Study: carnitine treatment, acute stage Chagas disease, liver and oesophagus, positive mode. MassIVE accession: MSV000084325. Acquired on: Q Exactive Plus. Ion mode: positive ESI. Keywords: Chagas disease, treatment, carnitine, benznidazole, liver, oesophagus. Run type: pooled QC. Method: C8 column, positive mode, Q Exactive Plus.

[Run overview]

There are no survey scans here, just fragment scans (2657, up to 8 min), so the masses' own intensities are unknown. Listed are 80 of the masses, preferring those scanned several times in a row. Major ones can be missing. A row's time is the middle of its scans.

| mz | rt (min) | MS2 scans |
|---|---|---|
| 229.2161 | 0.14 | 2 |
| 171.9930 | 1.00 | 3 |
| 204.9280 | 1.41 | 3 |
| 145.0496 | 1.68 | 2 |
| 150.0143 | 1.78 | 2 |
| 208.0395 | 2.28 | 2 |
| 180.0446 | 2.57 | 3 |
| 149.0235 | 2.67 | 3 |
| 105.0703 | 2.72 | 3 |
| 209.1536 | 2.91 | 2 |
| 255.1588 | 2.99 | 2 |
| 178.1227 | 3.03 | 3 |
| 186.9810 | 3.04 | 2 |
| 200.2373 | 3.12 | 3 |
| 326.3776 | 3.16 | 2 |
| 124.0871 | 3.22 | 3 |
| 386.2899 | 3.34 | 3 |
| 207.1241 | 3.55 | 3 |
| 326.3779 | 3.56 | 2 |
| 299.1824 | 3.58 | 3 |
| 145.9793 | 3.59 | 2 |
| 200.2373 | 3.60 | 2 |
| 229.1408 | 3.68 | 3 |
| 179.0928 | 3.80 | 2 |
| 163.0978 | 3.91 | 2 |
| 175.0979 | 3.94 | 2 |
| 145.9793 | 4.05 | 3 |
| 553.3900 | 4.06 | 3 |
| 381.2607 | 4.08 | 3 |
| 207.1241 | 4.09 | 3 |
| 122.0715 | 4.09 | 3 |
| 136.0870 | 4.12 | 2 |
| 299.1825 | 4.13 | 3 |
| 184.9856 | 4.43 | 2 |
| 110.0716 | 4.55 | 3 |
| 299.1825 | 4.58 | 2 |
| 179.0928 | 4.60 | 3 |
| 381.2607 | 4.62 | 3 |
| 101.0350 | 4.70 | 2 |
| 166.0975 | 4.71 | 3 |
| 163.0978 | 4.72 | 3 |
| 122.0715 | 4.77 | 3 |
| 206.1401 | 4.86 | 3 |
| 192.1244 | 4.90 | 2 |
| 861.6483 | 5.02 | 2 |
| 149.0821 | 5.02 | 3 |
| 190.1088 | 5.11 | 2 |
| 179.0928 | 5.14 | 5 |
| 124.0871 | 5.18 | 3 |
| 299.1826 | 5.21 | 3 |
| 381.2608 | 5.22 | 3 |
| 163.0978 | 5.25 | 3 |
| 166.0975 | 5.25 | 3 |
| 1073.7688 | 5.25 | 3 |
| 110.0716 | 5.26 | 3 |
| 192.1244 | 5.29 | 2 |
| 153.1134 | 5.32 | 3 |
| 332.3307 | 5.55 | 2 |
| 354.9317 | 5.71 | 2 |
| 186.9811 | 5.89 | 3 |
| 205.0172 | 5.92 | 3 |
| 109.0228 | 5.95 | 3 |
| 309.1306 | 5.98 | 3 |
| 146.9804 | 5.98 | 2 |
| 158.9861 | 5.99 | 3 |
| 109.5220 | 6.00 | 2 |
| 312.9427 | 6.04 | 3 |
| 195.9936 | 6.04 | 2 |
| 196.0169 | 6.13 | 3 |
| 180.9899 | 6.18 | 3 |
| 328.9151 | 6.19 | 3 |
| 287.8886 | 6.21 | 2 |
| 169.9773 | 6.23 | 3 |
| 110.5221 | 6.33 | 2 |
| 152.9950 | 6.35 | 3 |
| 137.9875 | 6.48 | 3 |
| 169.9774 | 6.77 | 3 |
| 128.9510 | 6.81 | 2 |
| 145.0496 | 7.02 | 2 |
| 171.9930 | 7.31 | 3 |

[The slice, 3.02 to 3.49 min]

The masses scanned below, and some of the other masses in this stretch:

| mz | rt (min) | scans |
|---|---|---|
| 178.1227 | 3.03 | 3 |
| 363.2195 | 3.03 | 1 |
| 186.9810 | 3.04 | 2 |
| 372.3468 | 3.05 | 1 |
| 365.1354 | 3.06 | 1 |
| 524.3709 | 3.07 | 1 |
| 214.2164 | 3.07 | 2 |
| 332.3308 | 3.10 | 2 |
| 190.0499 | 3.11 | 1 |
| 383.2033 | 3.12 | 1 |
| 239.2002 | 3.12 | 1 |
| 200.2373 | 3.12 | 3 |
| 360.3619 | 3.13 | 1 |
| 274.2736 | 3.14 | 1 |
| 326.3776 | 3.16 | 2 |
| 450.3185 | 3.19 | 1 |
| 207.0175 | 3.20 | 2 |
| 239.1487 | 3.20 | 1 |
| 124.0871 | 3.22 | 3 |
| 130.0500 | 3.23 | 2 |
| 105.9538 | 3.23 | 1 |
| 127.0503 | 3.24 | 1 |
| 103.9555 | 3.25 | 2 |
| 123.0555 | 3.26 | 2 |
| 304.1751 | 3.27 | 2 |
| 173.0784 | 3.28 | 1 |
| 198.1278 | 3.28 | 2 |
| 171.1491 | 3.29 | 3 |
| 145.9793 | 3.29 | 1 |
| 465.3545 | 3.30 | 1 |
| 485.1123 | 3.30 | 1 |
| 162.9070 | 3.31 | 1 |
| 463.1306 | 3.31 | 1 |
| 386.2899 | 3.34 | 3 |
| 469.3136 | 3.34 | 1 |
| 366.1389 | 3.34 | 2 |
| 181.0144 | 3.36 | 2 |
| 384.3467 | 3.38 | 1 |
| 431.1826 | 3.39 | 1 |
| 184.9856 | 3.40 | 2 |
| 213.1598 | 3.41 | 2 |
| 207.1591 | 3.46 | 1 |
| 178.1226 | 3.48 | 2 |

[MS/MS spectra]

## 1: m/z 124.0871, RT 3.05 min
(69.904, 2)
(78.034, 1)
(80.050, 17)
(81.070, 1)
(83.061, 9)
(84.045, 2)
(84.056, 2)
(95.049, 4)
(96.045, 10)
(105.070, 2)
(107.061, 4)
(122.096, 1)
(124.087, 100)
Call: The ion is C6H10N3+.
Peaks: m/z 78.034 C5H4N+ (CH6N2 lost); m/z 80.050 C5H6N+ (CH4N2 lost); m/z 83.061 C4H7N2+ (C2H3N lost); m/z 84.056 C3H6N3+ (C3H4 lost); m/z 107.061 C6H7N2+ (NH3 lost); m/z 124.087 C6H10N3+ (precursor)

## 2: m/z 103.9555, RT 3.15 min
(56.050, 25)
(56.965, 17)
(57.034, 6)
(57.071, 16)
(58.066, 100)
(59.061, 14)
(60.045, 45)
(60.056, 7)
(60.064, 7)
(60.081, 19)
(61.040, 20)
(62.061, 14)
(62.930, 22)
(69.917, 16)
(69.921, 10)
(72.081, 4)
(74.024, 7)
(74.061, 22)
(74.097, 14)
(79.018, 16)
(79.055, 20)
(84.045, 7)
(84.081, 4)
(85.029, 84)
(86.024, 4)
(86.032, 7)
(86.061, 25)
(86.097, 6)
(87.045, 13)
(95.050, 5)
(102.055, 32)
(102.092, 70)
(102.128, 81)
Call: No annotation.

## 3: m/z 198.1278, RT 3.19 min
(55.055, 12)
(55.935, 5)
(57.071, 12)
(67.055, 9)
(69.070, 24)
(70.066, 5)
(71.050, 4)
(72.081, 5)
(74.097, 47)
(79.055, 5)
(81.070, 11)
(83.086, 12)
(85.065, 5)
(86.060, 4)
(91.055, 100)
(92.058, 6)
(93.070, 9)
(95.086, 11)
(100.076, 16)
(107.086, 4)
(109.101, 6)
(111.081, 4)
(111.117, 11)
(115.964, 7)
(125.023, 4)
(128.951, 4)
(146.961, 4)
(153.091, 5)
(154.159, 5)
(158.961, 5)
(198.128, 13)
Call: The ion is C14H16N+.
Peaks: m/z 55.055 C4H7+ (C10H9N lost); m/z 57.071 C4H9+ (C10H7N lost); m/z 67.055 C5H7+ (C9H9N lost); m/z 69.070 C5H9+ (C9H7N lost); m/z 70.066 C4H8N+ (C10H8 lost); m/z 72.081 C4H10N+ (C10H6 lost); m/z 79.055 C6H7+ (C8H9N lost); m/z 81.070 C6H9+ (C8H7N lost); m/z 83.086 C6H11+ (C8H5N lost); m/z 91.055 C7H7+ (C7H9N lost); m/z 93.070 C7H9+ (C7H7N lost); m/z 95.086 C7H11+ (C7H5N lost); m/z 107.086 C8H11+ (C6H5N lost); m/z 109.101 C8H13+ (C6H3N lost); m/z 198.128 C14H16N+ (precursor)

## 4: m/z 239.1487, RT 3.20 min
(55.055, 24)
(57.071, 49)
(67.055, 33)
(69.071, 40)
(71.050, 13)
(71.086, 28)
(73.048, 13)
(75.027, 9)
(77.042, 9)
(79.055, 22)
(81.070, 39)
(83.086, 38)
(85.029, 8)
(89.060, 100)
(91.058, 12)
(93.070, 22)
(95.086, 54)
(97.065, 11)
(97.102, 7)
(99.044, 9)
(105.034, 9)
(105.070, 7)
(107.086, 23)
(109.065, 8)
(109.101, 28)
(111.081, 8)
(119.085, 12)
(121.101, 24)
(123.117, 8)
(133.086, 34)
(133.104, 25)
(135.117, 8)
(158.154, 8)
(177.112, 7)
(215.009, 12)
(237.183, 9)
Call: The ion is C10H23O6+.
Peaks: m/z 55.055 C4H7+; m/z 57.071 C4H9+ (C6H14O6 lost); m/z 67.055 C5H7+; m/z 69.071 C5H9+; m/z 71.050 C4H7O+; m/z 71.086 C5H11+ (C5H12O6 lost); m/z 79.055 C6H7+; m/z 81.070 C6H9+; m/z 83.086 C6H11+; m/z 85.029 C4H5O2+; m/z 89.060 C4H9O2+ (C6H14O4 lost); m/z 93.070 C7H9+; m/z 95.086 C7H11+; m/z 97.065 C6H9O+; m/z 97.102 C7H13+; m/z 99.044 C5H7O2+; m/z 105.034 C7H5O+; m/z 105.070 C8H9+; m/z 107.086 C8H11+; m/z 109.065 C7H9O+; m/z 109.101 C8H13+; m/z 111.081 C7H11O+; m/z 119.085 C9H11+; m/z 121.101 C9H13+; m/z 123.117 C9H15+; m/z 133.086 C6H13O3+ (C4H10O3 lost); m/z 177.112 C8H17O4+ (C2H6O2 lost)

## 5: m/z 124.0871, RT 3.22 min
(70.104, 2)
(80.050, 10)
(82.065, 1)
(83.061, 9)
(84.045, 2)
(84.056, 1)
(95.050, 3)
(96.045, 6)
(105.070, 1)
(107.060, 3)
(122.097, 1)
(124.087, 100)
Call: The ion is C6H10N3+.
Peaks: m/z 80.050 C5H6N+ (CH4N2 lost); m/z 82.065 C5H8N+ (CH2N2 lost); m/z 83.061 C4H7N2+ (C2H3N lost); m/z 84.056 C3H6N3+ (C3H4 lost); m/z 107.060 C6H7N2+ (NH3 lost); m/z 124.087 C6H10N3+ (precursor)

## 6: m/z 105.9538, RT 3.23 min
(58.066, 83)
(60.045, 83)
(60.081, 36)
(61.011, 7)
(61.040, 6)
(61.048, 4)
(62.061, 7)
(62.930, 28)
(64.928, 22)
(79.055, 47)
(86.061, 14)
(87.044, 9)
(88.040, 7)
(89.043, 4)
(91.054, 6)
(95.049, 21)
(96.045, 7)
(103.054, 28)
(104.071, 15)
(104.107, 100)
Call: No annotation.

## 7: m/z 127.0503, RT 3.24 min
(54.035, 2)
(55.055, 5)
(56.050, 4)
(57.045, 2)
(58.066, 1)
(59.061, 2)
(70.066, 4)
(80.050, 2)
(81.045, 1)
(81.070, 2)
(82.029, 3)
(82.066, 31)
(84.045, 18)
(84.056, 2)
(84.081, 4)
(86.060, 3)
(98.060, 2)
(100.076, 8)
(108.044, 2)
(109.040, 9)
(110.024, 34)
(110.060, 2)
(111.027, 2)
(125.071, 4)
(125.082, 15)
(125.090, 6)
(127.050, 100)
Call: Likely formula C5H6N2O2 ([M+H]+, ion C5H7N2O2+).
Peaks: m/z 54.035 C3H4N+ (C2H3NO2 lost); m/z 55.055 C4H7+ (CN2O2 lost); m/z 56.050 C3H6N+ (C2HNO2 lost); m/z 57.045 C2H5N2+ (C3H2O2 lost); m/z 81.045 C4H5N2+ (CH2O2 lost); m/z 82.029 C4H4NO+ (CH3NO lost); m/z 84.045 C4H6NO+ (HNCO lost); m/z 109.040 C5H5N2O+ (H2O lost); m/z 110.024 C5H4NO2+ (NH3 lost); m/z 127.050 C5H7N2O2+ (precursor)
Ranked candidates for C5H6N2O2 [M+H]+: Thymine, Cc1cnc(O)nc1O, p=29%; 6-methyl-5H-pyrimidine-2,4-dione, CC1=NC(=O)NC(=O)C1, p=6%; other, p=65%

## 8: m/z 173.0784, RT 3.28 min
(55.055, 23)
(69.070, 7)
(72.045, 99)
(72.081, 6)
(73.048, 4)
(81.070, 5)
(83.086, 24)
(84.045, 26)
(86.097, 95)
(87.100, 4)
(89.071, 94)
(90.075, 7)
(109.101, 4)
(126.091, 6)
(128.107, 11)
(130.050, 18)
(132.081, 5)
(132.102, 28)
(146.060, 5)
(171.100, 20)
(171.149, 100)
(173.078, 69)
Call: Small ions: 130.050 C5H8NO3+.

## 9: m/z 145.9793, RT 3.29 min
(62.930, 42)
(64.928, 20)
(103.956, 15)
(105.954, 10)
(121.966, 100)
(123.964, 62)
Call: Likely inorganic or metal-containing ion.

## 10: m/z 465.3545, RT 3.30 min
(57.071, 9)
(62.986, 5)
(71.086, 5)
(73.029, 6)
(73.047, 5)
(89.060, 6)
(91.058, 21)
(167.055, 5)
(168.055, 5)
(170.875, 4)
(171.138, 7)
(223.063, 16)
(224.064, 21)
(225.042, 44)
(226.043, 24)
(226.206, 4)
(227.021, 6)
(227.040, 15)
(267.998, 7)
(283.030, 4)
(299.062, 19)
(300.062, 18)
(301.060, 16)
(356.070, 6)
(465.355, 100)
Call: Small ions: 89.060 C4H9O2+, 73.029 C3H5O2+, 71.086 C5H11+, 57.071 C4H9+.

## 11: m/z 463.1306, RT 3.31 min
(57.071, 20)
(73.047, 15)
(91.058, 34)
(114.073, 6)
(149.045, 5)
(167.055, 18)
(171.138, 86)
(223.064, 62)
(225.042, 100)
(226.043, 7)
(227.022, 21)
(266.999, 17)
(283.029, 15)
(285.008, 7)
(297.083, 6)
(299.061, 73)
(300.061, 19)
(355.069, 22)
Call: Likely siloxane background ion.

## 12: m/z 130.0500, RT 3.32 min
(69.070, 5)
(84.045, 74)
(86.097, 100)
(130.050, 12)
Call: The ion is C5H8NO3+. Much of the strong signal is not assigned to this ion.

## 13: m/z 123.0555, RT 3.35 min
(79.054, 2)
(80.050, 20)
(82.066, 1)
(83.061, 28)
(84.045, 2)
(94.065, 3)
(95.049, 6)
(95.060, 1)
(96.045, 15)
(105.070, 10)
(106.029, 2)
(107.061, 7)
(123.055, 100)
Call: The ion is C6H7N2O+. Likely class: Pyridines and derivatives.
Peaks: m/z 80.050 C5H6N+ (HNCO lost); m/z 84.045 C4H6NO+ (C2HN lost); m/z 95.060 C5H7N2+ (CO lost); m/z 96.045 C5H6NO+ (HCN lost); m/z 106.029 C6H4NO+ (NH3 lost); m/z 123.055 C6H7N2O+ (precursor)

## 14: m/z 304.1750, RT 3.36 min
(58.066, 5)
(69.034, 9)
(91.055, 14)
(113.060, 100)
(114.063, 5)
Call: The ion is C14H26NO6+. Likely class: Carboxylic acids and derivatives.
Peaks: m/z 69.034 C4H5O+; m/z 91.055 C7H7+; m/z 113.060 C6H9O2+ (C8H17NO4 lost)

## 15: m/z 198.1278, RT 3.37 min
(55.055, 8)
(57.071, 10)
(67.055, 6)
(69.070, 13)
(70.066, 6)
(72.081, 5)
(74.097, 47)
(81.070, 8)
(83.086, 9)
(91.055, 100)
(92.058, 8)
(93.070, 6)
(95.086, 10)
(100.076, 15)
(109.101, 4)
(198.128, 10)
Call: The ion is C14H16N+.
Peaks: m/z 55.055 C4H7+ (C10H9N lost); m/z 57.071 C4H9+ (C10H7N lost); m/z 67.055 C5H7+ (C9H9N lost); m/z 69.070 C5H9+ (C9H7N lost); m/z 70.066 C4H8N+ (C10H8 lost); m/z 72.081 C4H10N+ (C10H6 lost); m/z 81.070 C6H9+ (C8H7N lost); m/z 83.086 C6H11+ (C8H5N lost); m/z 91.055 C7H7+ (C7H9N lost); m/z 93.070 C7H9+ (C7H7N lost); m/z 95.086 C7H11+ (C7H5N lost); m/z 109.101 C8H13+ (C6H3N lost); m/z 198.128 C14H16N+ (precursor)

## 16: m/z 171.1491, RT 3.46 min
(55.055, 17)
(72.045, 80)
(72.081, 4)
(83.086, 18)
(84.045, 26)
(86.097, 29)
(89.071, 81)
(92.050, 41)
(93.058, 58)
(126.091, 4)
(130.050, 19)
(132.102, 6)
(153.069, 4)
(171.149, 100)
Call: Likely formula C9H18N2O ([M+H]+, ion C9H19N2O+).
Peaks: m/z 55.055 C4H7+ (C5H12N2O lost); m/z 72.045 C3H6NO+ (C6H13N lost); m/z 72.081 C4H10N+ (C5H9NO lost); m/z 83.086 C6H11+ (C3H8N2O lost); m/z 84.045 C4H6NO+ (C5H13N lost); m/z 86.097 C5H12N+ (C4H7NO lost); m/z 89.071 C3H9N2O+ (C6H10 lost); m/z 92.050 C6H6N+; m/z 93.058 C6H7N+•; m/z 126.091 C7H12NO+ (C2H7N lost); m/z 171.149 C9H19N2O+ (precursor)
Ranked candidates for C9H18N2O [M+H]+: 3-Cyclohexyl-1,1-dimethylurea, CN(C)C(=O)NC1CCCCC1, p=36%; other, p=64%

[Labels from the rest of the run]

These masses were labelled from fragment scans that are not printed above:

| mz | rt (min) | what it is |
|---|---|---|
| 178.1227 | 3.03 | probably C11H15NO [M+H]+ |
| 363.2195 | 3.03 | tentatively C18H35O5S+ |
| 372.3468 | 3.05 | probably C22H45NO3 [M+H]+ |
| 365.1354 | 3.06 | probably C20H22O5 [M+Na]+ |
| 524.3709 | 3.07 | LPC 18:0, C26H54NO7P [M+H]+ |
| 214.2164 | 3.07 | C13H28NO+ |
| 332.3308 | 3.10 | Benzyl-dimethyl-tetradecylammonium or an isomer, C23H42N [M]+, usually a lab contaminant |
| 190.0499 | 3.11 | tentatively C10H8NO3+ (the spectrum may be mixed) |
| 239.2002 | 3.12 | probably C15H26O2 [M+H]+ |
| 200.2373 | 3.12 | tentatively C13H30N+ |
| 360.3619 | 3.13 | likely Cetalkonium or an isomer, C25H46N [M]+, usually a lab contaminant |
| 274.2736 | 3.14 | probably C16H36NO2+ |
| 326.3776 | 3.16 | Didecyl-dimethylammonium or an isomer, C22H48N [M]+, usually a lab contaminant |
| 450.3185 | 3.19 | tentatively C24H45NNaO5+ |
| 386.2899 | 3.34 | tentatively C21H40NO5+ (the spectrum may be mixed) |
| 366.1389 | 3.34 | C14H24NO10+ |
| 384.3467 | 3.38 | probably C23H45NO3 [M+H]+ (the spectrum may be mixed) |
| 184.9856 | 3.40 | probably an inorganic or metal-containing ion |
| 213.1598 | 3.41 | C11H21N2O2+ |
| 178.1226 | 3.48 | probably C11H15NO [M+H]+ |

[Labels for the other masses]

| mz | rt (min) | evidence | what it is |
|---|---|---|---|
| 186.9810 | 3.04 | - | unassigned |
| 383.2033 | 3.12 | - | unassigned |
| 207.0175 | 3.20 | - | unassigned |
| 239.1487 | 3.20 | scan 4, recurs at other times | C10H23O6+ (perhaps background, or a peak's tail) |
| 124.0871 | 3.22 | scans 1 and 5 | C6H10N3+ |
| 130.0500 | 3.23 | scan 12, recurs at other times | probably C5H8NO3+ (the spectrum may be mixed) (perhaps background, or a peak's tail) |
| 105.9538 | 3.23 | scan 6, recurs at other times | unassigned (perhaps background, or a peak's tail) |
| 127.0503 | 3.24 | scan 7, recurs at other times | probably C5H6N2O2 [M+H]+ (perhaps background, or a peak's tail) |
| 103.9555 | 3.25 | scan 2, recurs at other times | unassigned (perhaps background, or a peak's tail) |
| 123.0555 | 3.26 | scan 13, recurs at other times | C6H7N2O+ (perhaps background, or a peak's tail) |
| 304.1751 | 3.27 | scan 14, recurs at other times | C14H26NO6+ (perhaps background, or a peak's tail) |
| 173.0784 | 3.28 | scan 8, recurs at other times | unassigned (perhaps background, or a peak's tail) |
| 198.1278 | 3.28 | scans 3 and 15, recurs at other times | C14H16N+ (perhaps background, or a peak's tail) |
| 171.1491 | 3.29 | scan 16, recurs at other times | probably C9H18N2O [M+H]+ (perhaps background, or a peak's tail) |
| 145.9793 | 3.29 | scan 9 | probably an inorganic or metal-containing ion |
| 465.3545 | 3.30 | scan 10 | unassigned |
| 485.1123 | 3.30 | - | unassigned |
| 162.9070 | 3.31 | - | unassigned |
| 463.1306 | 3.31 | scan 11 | probably a siloxane background ion |
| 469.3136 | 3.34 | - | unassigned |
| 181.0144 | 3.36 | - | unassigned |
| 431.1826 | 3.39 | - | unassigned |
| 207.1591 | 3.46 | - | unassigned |